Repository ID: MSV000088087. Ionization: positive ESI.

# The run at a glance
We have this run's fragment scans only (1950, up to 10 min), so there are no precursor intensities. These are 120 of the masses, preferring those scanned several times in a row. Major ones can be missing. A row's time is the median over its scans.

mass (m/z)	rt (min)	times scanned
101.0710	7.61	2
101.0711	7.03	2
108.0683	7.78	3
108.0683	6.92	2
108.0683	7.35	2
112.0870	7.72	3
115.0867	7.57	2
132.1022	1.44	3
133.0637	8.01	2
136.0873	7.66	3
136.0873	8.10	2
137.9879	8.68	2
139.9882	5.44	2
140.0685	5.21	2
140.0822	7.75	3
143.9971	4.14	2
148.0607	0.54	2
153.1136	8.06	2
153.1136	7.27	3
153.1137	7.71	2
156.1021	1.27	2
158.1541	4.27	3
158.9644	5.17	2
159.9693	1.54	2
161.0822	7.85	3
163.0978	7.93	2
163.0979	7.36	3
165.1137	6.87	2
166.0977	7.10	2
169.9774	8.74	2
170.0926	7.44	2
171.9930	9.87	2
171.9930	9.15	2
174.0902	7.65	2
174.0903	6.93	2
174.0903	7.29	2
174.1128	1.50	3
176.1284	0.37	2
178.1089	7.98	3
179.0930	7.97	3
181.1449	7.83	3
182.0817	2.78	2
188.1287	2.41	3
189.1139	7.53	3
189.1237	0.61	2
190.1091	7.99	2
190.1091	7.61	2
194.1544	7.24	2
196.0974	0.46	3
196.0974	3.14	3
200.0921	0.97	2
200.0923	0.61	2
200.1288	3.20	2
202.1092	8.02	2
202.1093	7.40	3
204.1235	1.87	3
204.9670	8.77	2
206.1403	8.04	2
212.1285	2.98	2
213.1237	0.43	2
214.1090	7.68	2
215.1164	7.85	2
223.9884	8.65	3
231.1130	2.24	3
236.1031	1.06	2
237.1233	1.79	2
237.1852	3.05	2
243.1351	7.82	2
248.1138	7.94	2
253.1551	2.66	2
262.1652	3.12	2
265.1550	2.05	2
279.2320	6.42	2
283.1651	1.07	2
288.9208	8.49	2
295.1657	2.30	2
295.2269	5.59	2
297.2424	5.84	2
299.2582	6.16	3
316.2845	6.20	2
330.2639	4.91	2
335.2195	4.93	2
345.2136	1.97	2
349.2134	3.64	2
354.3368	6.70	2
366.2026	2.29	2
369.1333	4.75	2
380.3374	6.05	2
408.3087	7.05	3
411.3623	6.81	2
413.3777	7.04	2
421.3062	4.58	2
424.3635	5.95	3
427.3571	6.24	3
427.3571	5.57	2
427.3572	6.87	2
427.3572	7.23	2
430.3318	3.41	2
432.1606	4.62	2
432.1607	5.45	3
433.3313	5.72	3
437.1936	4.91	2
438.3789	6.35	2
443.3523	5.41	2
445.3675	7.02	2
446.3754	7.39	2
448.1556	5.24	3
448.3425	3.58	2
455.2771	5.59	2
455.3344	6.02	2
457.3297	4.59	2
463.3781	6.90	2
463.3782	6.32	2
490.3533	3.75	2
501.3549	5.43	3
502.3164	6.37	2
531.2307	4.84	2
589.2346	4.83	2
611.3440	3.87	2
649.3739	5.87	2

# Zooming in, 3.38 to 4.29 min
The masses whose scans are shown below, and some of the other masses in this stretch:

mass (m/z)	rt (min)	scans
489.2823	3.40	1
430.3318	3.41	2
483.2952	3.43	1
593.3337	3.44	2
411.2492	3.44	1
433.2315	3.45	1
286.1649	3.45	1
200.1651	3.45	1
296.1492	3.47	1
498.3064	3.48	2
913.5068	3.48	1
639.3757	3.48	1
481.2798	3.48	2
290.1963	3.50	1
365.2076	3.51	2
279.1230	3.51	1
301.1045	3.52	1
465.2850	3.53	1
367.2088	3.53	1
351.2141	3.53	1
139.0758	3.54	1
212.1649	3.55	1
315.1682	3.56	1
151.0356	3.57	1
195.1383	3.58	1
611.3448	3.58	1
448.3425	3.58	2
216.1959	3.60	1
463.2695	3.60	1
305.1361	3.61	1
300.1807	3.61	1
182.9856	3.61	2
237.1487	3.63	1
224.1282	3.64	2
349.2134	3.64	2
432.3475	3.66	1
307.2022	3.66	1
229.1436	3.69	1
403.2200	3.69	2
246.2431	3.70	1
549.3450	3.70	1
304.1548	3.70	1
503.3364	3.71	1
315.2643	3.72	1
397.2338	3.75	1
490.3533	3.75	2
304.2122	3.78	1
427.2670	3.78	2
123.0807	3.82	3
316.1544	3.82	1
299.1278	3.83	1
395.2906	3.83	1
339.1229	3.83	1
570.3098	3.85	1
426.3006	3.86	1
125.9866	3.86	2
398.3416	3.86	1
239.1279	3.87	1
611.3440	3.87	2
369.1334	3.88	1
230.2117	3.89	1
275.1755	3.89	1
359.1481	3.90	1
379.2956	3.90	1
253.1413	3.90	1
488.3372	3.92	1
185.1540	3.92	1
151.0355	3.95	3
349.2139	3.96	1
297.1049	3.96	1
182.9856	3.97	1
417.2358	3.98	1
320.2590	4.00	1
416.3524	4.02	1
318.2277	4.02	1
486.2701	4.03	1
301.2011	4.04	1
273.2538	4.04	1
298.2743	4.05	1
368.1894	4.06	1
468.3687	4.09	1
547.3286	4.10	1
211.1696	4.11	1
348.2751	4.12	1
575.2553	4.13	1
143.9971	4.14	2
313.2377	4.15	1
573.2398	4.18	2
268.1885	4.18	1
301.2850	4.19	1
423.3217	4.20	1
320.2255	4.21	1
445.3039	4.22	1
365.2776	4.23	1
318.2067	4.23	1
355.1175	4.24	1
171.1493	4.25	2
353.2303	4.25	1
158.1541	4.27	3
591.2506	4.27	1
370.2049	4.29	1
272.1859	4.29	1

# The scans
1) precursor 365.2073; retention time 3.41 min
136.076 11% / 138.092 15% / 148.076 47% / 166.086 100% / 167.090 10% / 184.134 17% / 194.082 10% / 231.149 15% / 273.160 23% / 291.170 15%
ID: Best ion formula, uncertain: C19H29N2O5+. (p = 0.75).
Peaks: 136.076: C8H10NO+; 138.092: C8H12NO+; 148.076: C9H10NO+; 166.086: C9H12NO2+ loss of C10H17NO3; 184.134: C10H18NO2+ loss of C9H11NO3; 194.082: C10H12NO3+ loss of C9H17NO2; 231.149: C14H19N2O+ loss of C5H10O4; 273.160: C16H21N2O2+ loss of C3H8O3; 291.170: C16H23N2O3+ loss of C3H6O2

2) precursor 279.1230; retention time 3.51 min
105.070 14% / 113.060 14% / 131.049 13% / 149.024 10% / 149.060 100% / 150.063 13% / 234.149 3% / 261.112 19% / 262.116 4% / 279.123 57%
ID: Ion formula C15H19O5+; adduct and structure open. (p = 1.00).
Peaks: 105.070: C8H9+ loss of C7H10O5; 113.060: C6H9O2+ loss of C9H10O3; 131.049: C9H7O+ loss of C6H12O4; 149.024: C8H5O3+ loss of C7H14O2; 149.060: C9H9O2+ loss of C6H10O3; 261.112: C15H17O4+ loss of H2O; 279.123: C15H19O5+ precursor

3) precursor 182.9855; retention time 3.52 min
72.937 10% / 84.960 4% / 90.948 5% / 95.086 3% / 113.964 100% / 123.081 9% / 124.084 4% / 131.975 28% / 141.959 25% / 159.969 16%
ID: Likely inorganic or metal-containing ion. (p = 0.80)

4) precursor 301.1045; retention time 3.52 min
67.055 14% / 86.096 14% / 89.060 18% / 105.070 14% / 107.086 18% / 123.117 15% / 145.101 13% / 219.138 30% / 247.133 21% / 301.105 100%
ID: Low-mass fragments fit 145.101 C11H13+, 123.117 C9H15+, 107.086 C8H11+, 105.070 C8H9+, 89.060 C4H9O2+, 86.096 C5H12N+, 67.055 C5H7+. Possible markers: 89.060 (polyethylene glycol unit), 86.096 (leucine or isoleucine immonium).

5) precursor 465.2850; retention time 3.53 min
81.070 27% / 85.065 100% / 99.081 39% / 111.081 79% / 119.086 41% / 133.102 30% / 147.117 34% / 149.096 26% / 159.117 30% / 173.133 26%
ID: Low-mass fragments fit 173.133 C13H17+, 159.117 C12H15+, 149.096 C10H13O+, 147.117 C11H15+, 133.102 C10H13+, 119.086 C9H11+, 111.081 C7H11O+, 99.081 C6H11O+, 85.065 C5H9O+, 81.070 C6H9+.

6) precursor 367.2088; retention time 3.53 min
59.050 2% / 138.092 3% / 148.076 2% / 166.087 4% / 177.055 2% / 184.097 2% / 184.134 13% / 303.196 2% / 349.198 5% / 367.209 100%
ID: Best ion formula, uncertain: C18H32NaO6+. This ion alone may not settle the call.

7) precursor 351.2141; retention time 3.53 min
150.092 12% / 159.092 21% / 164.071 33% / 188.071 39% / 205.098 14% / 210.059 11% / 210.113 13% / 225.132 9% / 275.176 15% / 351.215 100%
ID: Ion formula C18H32NaO5+; adduct and structure open. This ion alone may not settle the call. Some main peaks are unassigned, so the spectrum may be mixed.

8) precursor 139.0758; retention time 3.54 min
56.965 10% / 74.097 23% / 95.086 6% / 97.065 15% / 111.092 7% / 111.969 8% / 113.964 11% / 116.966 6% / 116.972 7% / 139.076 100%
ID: Precursor loses C2H2O to 97.065, CO2 to 95.086. Low-mass fragments fit 97.065 C6H9O+, 95.086 C7H11+, 74.097 C4H12N+.

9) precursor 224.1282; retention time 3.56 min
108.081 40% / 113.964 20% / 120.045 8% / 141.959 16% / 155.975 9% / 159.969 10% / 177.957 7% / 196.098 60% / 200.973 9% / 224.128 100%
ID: Best ion formula, uncertain: C12H18NO3+. (p = 0.62).
Peaks: 108.081: C7H10N+ loss of C5H8O3; 120.045: C7H6NO+ loss of C5H12O2; 196.098: C10H14NO3+ loss of C2H4; 224.128: C12H18NO3+ precursor

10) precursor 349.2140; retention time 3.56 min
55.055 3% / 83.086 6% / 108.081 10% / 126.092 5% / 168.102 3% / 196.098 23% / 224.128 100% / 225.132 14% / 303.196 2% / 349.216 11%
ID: Low-mass fragments fit 108.081 C7H10N+, 83.086 C6H11+.

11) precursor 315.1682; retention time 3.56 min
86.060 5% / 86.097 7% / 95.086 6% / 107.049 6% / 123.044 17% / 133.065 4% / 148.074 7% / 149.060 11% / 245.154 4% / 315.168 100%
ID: Best ion formula, uncertain: C16H24N2NaO3+. (p = 0.57).
Peaks: 86.060: C4H8NO+; 86.097: C5H12N+; 95.086: C7H11+; 107.049: C7H7O+; 123.044: C7H7O2+ loss of C9H17N2NaO; 133.065: C9H9O+ loss of C7H15N2NaO2; 148.074: C7H11NNaO+ loss of C9H13NO2; 149.060: C9H9O2+ loss of C7H15N2NaO; 245.154: C16H21O2+ loss of H3N2NaO; 315.168: C16H24N2NaO3+ precursor

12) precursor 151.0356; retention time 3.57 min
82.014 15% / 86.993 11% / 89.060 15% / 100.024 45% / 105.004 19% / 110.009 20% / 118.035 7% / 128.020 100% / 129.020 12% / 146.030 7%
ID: Likely magnesium adduct ion: MgC5H7N2O2+. (p = 0.79)

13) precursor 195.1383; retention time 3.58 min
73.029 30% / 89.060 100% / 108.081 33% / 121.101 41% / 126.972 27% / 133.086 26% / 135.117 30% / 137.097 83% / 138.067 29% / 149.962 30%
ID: Precursor loses C2H4O2 to 135.117. Low-mass fragments fit 138.067 C6H8N3O+, 137.097 C9H13O+, 135.117 C10H15+, 121.101 C9H13+, 89.060 C4H9O2+, 73.029 C3H5O2+. Possible markers: 89.060 (polyethylene glycol unit).

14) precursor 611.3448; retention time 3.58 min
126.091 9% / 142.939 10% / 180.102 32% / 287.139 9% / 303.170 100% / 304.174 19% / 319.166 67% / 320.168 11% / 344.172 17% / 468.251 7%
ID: Ion C33H47N4O7+, likely [M+H]+ of C33H46N4O7; structure open. (p = 0.82).
Peaks: 126.091: C7H12NO+; 180.102: C10H14NO2+; 287.139: C16H19N2O3+; 303.170: C17H23N2O3+; 319.166: C17H23N2O4+; 468.251: C26H34N3O5+ loss of C7H13NO2

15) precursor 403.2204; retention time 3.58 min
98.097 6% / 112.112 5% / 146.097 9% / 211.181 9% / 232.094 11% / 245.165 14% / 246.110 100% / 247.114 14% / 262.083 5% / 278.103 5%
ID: Low-mass fragments fit 146.097 C10H12N+, 112.112 C7H14N+, 98.097 C6H12N+.

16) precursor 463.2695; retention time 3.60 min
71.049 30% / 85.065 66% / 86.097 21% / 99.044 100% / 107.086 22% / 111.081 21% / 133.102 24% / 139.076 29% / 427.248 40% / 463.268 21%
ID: The ion is best explained as C26H39O7+.
Peaks: 71.049: C4H7O+; 85.065: C5H9O+; 99.044: C5H7O2+; 107.086: C8H11+; 111.081: C7H11O+; 133.102: C10H13+; 139.076: C8H11O2+; 427.248: C26H35O5+ loss of 2 H2O; 463.268: C26H39O7+ precursor

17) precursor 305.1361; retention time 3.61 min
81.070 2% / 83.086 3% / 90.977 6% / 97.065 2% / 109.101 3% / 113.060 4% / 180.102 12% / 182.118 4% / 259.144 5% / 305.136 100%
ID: Best ion formula, uncertain: C15H22NaO5+. This ion alone may not settle the call.

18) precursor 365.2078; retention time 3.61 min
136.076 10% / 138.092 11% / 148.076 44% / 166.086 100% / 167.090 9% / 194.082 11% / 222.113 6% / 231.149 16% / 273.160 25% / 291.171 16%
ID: Best ion formula, uncertain: C19H29N2O5+. (p = 0.75).
Peaks: 136.076: C8H10NO+; 138.092: C8H12NO+; 148.076: C9H10NO+; 166.086: C9H12NO2+ loss of C10H17NO3; 194.082: C10H12NO3+ loss of C9H17NO2; 222.113: C12H16NO3+ loss of C7H13NO2; 231.149: C14H19N2O+ loss of C5H10O4; 273.160: C16H21N2O2+ loss of C3H8O3; 291.171: C16H23N2O3+ loss of C3H6O2

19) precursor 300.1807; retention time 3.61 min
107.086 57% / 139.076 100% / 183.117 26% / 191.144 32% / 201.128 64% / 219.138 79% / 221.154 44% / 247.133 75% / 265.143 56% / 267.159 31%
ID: Ion formula C15H26NO5+; adduct and structure open. (p = 1.00).
Peaks: 107.086: C8H11+ loss of C7H15NO5; 139.076: C8H11O2+ loss of C7H15NO3; 183.117: C14H15+; 191.144: C13H19O+ loss of C2H7NO4; 201.128: C14H17O+; 219.138: C14H19O2+; 221.154: C14H21O2+ loss of CH5NO3; 247.133: C15H19O3+ loss of 2 H2O + NH3; 265.143: C15H21O4+ loss of H2O + NH3

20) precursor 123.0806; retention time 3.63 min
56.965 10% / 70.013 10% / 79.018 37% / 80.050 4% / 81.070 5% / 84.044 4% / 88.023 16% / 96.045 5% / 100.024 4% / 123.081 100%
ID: Ion C8H11O+, likely [M+H]+ of C8H10O; structure open.

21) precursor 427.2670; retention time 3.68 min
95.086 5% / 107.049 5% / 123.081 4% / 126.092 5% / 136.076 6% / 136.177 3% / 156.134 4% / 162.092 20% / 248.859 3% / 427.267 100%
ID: Best ion formula, uncertain: C21H40NaO7+. This ion alone may not settle the call.

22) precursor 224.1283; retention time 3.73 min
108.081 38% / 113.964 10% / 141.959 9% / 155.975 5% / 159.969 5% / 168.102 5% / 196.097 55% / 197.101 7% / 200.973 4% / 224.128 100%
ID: Best ion formula, uncertain: C12H18NO3+. (p = 0.62).
Peaks: 108.081: C7H10N+ loss of C5H8O3; 168.102: C9H14NO2+ loss of C3H4O; 196.097: C10H14NO3+ loss of C2H4; 224.128: C12H18NO3+ precursor

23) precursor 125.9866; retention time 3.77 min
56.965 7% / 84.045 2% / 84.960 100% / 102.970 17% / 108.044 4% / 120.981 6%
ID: Likely calcium adduct ion: CaC3H4NO2+. (p = 0.65)

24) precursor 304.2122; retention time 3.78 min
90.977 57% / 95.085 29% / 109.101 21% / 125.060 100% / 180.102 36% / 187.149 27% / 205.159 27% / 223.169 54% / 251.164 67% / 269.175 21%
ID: Ion C15H30NO5+, likely [M+NH4]+ of C15H26O5; structure open. (p = 0.95).
Peaks: 95.085: C7H11+; 109.101: C8H13+ loss of C7H17NO5; 125.060: C7H9O2+; 187.149: C14H19+; 205.159: C14H21O+; 223.169: C14H23O2+; 251.164: C15H23O3+ loss of 2 H2O + NH3; 269.175: C15H25O4+ loss of H2O + NH3
Ranked candidates for C15H26O5 [M+NH4]+: 7-oxopentadecanedioic acid, O=C(O)CCCCCCCC(=O)CCCCCC(=O)O 0.11; other 0.89

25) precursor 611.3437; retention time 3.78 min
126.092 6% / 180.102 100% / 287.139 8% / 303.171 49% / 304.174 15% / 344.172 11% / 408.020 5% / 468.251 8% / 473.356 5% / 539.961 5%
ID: Ion C33H47N4O7+, likely [M+H]+ of C33H46N4O7; structure open. (p = 0.80).
Peaks: 126.092: C7H12NO+; 180.102: C10H14NO2+; 287.139: C16H19N2O3+; 303.171: C17H23N2O3+; 344.172: C16H26NO7+; 468.251: C26H34N3O5+ loss of C7H13NO2

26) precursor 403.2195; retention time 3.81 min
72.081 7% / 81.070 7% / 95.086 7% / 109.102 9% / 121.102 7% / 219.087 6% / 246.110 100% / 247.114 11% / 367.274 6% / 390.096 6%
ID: Low-mass fragments fit 121.102 C9H13+, 109.102 C8H13+, 95.086 C7H11+, 81.070 C6H9+, 72.081 C4H10N+.

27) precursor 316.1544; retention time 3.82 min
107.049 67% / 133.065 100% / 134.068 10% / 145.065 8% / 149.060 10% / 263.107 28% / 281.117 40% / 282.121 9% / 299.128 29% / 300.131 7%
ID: Level 2: Enterolactone | C18H18O4 | [M+NH4]+ | O=C1OCC(Cc2cccc(O)c2)C1Cc1cccc(O)c1.
Peaks: 107.049: C7H7O+; 133.065: C9H9O+ loss of C9H13NO3; 145.065: C10H9O+ loss of C8H13NO3; 149.060: C9H9O2+ loss of C9H13NO2; 263.107: C18H15O2+ loss of 2 H2O + NH3; 281.117: C18H17O3+ loss of H2O + NH3; 299.128: C18H19O4+ loss of NH3

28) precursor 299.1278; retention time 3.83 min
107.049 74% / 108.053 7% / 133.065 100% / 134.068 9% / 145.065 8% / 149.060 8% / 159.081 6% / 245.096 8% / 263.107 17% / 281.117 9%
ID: Appears at about the same time as scan 27, and the two masses fit one molecule, C18H18O4, as [M+NH4]+ there and [M+H]+ here. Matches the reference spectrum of Enterolactone. Formula C18H18O4, ion [M+H]+, structure O=C1OCC(Cc2cccc(O)c2)C1Cc1cccc(O)c1.
Peaks: 107.049: C7H7O+ loss of C11H12O3; 133.065: C9H9O+ loss of C9H10O3; 145.065: C10H9O+ loss of C8H10O3; 149.060: C9H9O2+ loss of C9H10O2; 159.081: C11H11O+ loss of C7H8O3; 245.096: C18H13O+ loss of 3 H2O; 263.107: C18H15O2+ loss of 2 H2O; 281.117: C18H17O3+ loss of H2O

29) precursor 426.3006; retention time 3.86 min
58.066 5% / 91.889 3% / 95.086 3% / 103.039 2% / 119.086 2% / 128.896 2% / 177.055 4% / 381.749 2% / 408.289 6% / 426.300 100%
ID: Ion formula C27H40NO3+; adduct and structure open. (p = 0.96).
Peaks: 58.066: C3H8N+; 95.086: C7H11+; 103.039: C4H7O3+; 119.086: C9H11+; 177.055: C10H9O3+; 408.289: C27H38NO2+ loss of H2O; 426.300: C27H40NO3+ precursor

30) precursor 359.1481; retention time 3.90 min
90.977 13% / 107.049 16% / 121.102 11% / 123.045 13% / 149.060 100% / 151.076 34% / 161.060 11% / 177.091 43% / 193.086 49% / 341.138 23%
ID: Precursor loses H2O to 341.138. Tentative formulas, best first: C20H23O6+ 0.84; C19H20N4NaO2+ 0.09. Under C20H23O6+: assigned product ions: 341.138 C20H21O5+, 193.086 C11H13O3+, 177.091 C11H13O2+, 161.060 C10H9O2+, 151.076 C9H11O2+, 149.060 C9H9O2+, 123.045 C7H7O2+, 121.102 C9H13+, 107.049 C7H7O+.

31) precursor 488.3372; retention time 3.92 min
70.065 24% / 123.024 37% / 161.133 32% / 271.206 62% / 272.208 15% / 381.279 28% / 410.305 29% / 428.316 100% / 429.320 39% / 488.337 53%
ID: Ion C29H46NO5+, likely [M+H]+ of C29H45NO5; structure open. (p = 0.93).
Peaks: 70.065: C4H8N+; 161.133: C12H17+; 271.206: C19H27O+; 381.279: C26H37O2+ loss of C3H9NO3; 410.305: C27H40NO2+ loss of C2H6O3; 428.316: C27H42NO3+ loss of C2H4O2; 488.337: C29H46NO5+ precursor

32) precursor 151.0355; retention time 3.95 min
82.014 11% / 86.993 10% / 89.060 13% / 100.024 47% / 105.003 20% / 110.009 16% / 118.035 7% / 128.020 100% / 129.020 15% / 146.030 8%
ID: Likely magnesium adduct ion: MgC5H7N2O2+. (p = 0.79)

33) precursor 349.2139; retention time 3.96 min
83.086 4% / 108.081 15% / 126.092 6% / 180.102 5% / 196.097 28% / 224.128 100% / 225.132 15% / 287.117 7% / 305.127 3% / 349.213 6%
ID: Low-mass fragments fit 126.092 C7H12NO+, 108.081 C7H10N+.

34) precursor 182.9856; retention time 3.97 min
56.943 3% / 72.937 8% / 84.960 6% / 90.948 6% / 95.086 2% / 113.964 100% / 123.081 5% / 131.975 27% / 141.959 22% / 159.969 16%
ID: Likely inorganic or metal-containing ion. (p = 0.80)

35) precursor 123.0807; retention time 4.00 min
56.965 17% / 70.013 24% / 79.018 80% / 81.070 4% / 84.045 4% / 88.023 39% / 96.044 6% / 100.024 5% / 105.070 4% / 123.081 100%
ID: Ion C8H11O+, likely [M+H]+ of C8H10O; structure open.

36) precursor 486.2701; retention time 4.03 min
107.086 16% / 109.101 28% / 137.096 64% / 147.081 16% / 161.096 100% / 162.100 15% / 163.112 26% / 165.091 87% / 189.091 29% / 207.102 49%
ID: Ion C24H40NO9+, likely [M+NH4]+ of C24H36O9; structure open. (p = 0.91).
Peaks: 107.086: C8H11+; 109.101: C8H13+; 137.096: C9H13O+; 147.081: C10H11O+; 161.096: C11H13O+; 163.112: C11H15O+; 165.091: C10H13O2+; 189.091: C12H13O2+; 207.102: C12H15O3+

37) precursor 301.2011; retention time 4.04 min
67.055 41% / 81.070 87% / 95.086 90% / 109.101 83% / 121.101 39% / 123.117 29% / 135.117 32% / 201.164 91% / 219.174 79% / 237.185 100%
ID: Level 3: related to the [M+H]+ ion of a known compound, O=C(O)CCCCCCCCCCC(=O)CCCCC(=O)O, with -CH2 (-14.0157 Da). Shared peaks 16, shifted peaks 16. Likely C16H28O5, observed as [M+H]+. The scaffold is a hypothesis.
Peaks: 67.055: C5H7+; 81.070: C6H9+; 95.086: C7H11+; 109.101: C8H13+ loss of C8H16O5; 121.101: C9H13+ loss of C7H16O5; 123.117: C9H15+ loss of C7H14O5; 135.117: C10H15+ loss of C6H14O5; 201.164: C15H21+; 219.174: C15H23O+; 237.185: C15H25O2+ loss of CH2O2 + H2O

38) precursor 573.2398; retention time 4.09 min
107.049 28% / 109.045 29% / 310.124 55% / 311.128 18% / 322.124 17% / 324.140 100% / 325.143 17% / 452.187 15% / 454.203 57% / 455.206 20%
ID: Ion C33H34FN2O6+, likely [M+H]+ of C33H33FN2O6; structure open. (p = 0.86).
Peaks: 107.049: C7H7O+; 109.045: C7H6F+
Ranked candidates for C33H33FN2O6 [M+H]+: CC(C)C1(C(=O)Nc2ccccc2)C(=O)N(CCC2CC(O)CC(=O)O2)C(c2ccc(F)cc2)=C1c1ccc(O)cc1 (in silico) 0.09; CC(C)C1(C(=O)Nc2ccccc2)C(=O)N(CCC2CC(O)CC(=O)O2)C(c2ccc(F)cc2O)=C1c1ccccc1 (in silico) 0.04; other 0.87

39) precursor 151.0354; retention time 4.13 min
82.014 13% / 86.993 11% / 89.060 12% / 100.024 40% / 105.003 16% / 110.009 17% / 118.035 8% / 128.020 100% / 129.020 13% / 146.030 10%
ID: Likely magnesium adduct ion: MgC5H7N2O2+. (p = 0.79)

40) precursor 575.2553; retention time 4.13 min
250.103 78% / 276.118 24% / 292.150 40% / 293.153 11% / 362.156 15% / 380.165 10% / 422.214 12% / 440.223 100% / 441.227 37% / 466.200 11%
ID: [M+H]+ of C33H35FN2O6; best candidate, uncertain: para-Hydroxyatorvastatin, CC(C)c1c(C(=O)Nc2ccc(O)cc2)c(-c2ccccc2)c(-c2ccc(F)cc2)n1CCC(O)CC(O)CC(=O)O. (p = 0.56).
Peaks: 250.103: C17H13FN+; 276.118: C19H15FN+; 292.150: C20H19FN+; 362.156: C23H21FNO2+; 422.214: C26H29FNO3+ loss of C7H7NO3
Ranked candidates for C33H35FN2O6 [M+H]+: para-Hydroxyatorvastatin, CC(C)c1c(C(=O)Nc2ccc(O)cc2)c(-c2ccccc2)c(-c2ccc(F)cc2)n1CCC(O)CC(O)CC(=O)O 0.56; ortho-Hydroxyatorvastatin, CC(C)c1c(C(=O)Nc2ccccc2O)c(-c2ccccc2)c(-c2ccc(F)cc2)n1CCC(O)CC(O)CC(=O)O 0.12; other 0.32

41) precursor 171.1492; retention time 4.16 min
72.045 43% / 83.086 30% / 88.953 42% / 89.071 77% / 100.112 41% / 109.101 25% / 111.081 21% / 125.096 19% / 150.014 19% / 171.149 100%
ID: Ion C9H19N2O+, likely [M+H]+ of C9H18N2O; structure open. (p = 0.80).
Peaks: 72.045: C3H6NO+ loss of C6H13N; 83.086: C6H11+ loss of C3H8N2O; 89.071: C3H9N2O+ loss of C6H10; 100.112: C6H14N+ loss of C3H5NO; 109.101: C8H13+ loss of CH6N2O; 111.081: C7H11O+ loss of C2H8N2; 125.096: C8H13O+ loss of CH6N2; 171.149: C9H19N2O+ precursor

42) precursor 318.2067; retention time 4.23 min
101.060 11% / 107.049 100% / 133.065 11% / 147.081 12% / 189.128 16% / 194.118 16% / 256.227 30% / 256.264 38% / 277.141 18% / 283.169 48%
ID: Ion formula C19H28NO3+; adduct and structure open. (p = 0.97).
Peaks: 101.060: C5H9O2+; 107.049: C7H7O+; 133.065: C9H9O+ loss of C10H19NO2; 147.081: C10H11O+ loss of C9H17NO2; 189.128: C13H17O+ loss of C6H11NO2; 194.118: C11H16NO2+ loss of C8H12O; 283.169: C19H23O2+ loss of H2O + NH3

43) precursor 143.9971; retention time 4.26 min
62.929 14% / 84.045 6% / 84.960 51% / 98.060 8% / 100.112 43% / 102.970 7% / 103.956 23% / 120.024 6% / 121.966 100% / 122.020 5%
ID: Not annotated.

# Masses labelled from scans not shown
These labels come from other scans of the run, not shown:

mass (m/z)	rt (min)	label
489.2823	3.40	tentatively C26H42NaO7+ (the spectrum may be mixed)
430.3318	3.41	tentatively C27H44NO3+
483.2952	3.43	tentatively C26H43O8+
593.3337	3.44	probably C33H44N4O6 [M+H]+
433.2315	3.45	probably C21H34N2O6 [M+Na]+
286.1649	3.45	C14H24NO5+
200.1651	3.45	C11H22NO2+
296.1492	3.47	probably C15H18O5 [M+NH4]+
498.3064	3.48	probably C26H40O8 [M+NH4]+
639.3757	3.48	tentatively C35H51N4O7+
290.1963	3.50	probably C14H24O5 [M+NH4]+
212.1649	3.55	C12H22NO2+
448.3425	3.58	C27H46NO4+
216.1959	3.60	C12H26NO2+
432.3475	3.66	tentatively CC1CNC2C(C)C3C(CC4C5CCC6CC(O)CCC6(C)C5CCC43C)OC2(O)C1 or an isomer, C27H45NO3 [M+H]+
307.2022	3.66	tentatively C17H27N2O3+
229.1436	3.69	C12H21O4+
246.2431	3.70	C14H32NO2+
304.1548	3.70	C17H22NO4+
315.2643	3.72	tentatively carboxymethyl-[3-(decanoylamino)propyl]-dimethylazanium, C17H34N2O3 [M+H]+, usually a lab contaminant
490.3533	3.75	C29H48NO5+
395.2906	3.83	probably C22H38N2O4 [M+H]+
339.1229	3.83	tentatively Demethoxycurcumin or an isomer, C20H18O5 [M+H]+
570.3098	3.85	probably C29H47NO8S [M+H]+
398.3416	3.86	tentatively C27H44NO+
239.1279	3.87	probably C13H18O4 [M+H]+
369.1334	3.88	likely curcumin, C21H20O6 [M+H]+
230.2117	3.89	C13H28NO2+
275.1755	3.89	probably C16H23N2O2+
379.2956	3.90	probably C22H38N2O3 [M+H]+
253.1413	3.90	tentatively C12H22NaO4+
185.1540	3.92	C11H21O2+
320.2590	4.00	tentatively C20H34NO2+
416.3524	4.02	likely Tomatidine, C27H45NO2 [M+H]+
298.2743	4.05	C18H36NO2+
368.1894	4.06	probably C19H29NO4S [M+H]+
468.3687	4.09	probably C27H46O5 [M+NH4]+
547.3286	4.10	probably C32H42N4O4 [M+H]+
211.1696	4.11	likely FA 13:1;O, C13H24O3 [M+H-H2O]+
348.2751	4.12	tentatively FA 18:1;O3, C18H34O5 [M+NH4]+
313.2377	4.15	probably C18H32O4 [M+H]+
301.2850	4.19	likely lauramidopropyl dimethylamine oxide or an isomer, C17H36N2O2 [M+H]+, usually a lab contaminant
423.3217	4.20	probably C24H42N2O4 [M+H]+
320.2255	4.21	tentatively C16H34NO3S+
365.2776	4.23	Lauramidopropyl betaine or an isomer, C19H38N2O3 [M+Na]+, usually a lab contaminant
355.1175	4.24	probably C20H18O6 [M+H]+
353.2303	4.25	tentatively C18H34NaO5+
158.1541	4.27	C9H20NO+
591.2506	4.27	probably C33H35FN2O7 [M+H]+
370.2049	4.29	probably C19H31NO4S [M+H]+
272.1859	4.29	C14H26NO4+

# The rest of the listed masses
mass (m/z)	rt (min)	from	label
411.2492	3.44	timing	probably [M+H]+ of the molecule that gives 433.2315 (C21H34N2O6)
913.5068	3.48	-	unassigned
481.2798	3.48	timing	probably [M+H]+ of the molecule that gives 498.3064 (C26H40O8)
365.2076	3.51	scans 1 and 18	tentatively C19H29N2O5+
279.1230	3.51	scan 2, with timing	probably [M+H]+ of the molecule that gives 296.1492 (C15H18O5)
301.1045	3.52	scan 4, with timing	probably [M+Na]+ of the molecule that gives 296.1492 (C15H18O5)
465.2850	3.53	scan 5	unassigned
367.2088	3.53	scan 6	tentatively C18H32NaO6+
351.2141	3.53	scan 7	probably C18H32NaO5+ (the spectrum may be mixed)
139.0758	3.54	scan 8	unassigned
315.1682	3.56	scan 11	tentatively C16H24N2NaO3+
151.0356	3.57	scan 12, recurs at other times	probably a magnesium adduct ion (perhaps background, or a peak's tail)
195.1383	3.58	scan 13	unassigned
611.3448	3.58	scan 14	probably C33H46N4O7 [M+H]+
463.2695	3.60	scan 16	C26H39O7+
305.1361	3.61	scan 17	tentatively C15H22NaO5+
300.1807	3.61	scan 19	C15H26NO5+
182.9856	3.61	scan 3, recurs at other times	probably an inorganic or metal-containing ion (perhaps background, or a peak's tail)
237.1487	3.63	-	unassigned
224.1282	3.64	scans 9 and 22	tentatively C12H18NO3+
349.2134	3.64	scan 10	unassigned
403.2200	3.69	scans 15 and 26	unassigned
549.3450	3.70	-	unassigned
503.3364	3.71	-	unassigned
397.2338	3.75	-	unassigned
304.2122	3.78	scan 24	probably C15H26O5 [M+NH4]+
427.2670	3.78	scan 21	tentatively C21H40NaO7+
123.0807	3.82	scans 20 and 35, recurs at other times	probably C8H10O [M+H]+ (perhaps background, or a peak's tail)
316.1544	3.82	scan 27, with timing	probably [M+NH4]+ of the molecule that gives 299.1278 (putatively Enterolactone)
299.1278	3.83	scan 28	putatively Enterolactone, C18H18O4 [M+H]+
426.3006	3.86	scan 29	C27H40NO3+
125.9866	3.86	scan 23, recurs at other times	probably a calcium adduct ion (perhaps background, or a peak's tail)
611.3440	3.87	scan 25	probably C33H46N4O7 [M+H]+
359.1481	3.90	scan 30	unassigned
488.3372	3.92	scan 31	probably C29H45NO5 [M+H]+
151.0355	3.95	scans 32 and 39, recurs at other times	probably a magnesium adduct ion (perhaps background, or a peak's tail)
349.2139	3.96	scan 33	unassigned
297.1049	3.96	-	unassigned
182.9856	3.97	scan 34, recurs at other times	probably an inorganic or metal-containing ion (perhaps background, or a peak's tail)
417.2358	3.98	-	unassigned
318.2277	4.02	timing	probably [M+NH4]+ of the molecule that gives 301.2011 (C16H28O5)
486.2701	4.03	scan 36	probably C24H36O9 [M+NH4]+
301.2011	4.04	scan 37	probably C16H28O5 [M+H]+
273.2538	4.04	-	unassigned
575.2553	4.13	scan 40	tentatively para-Hydroxyatorvastatin, C33H35FN2O6 [M+H]+
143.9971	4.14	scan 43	unassigned
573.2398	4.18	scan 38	probably C33H33FN2O6 [M+H]+
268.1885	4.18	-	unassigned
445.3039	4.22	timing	probably [M+Na]+ of the molecule that gives 423.3217 (C24H42N2O4)
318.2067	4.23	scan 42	C19H28NO3+
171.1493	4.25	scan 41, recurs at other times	probably C9H18N2O [M+H]+ (perhaps background, or a peak's tail)

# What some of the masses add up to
- At 3.45 min, 2 masses probably come from one molecule, C21H34N2O6: 433.2315 [M+Na]+ and 411.2492 [M+H]+.
- At 3.47 min, 3 masses probably come from one molecule, C15H18O5: 296.1492 [M+NH4]+, 279.1230 [M+H]+ and 301.1045 [M+Na]+.
- At 3.48 min, 2 masses probably come from one molecule, C26H40O8: 498.3064 [M+NH4]+ and 481.2798 [M+H]+.
- At 3.83 min, 2 masses probably come from one molecule, putatively Enterolactone (C18H18O4): 299.1278 [M+H]+ and 316.1544 [M+NH4]+.
- At 4.04 min, 2 masses probably come from one molecule, C16H28O5: 301.2011 [M+H]+ and 318.2277 [M+NH4]+.
- At 4.20 min, 2 masses probably come from one molecule, C24H42N2O4: 423.3217 [M+H]+ and 445.3039 [M+Na]+.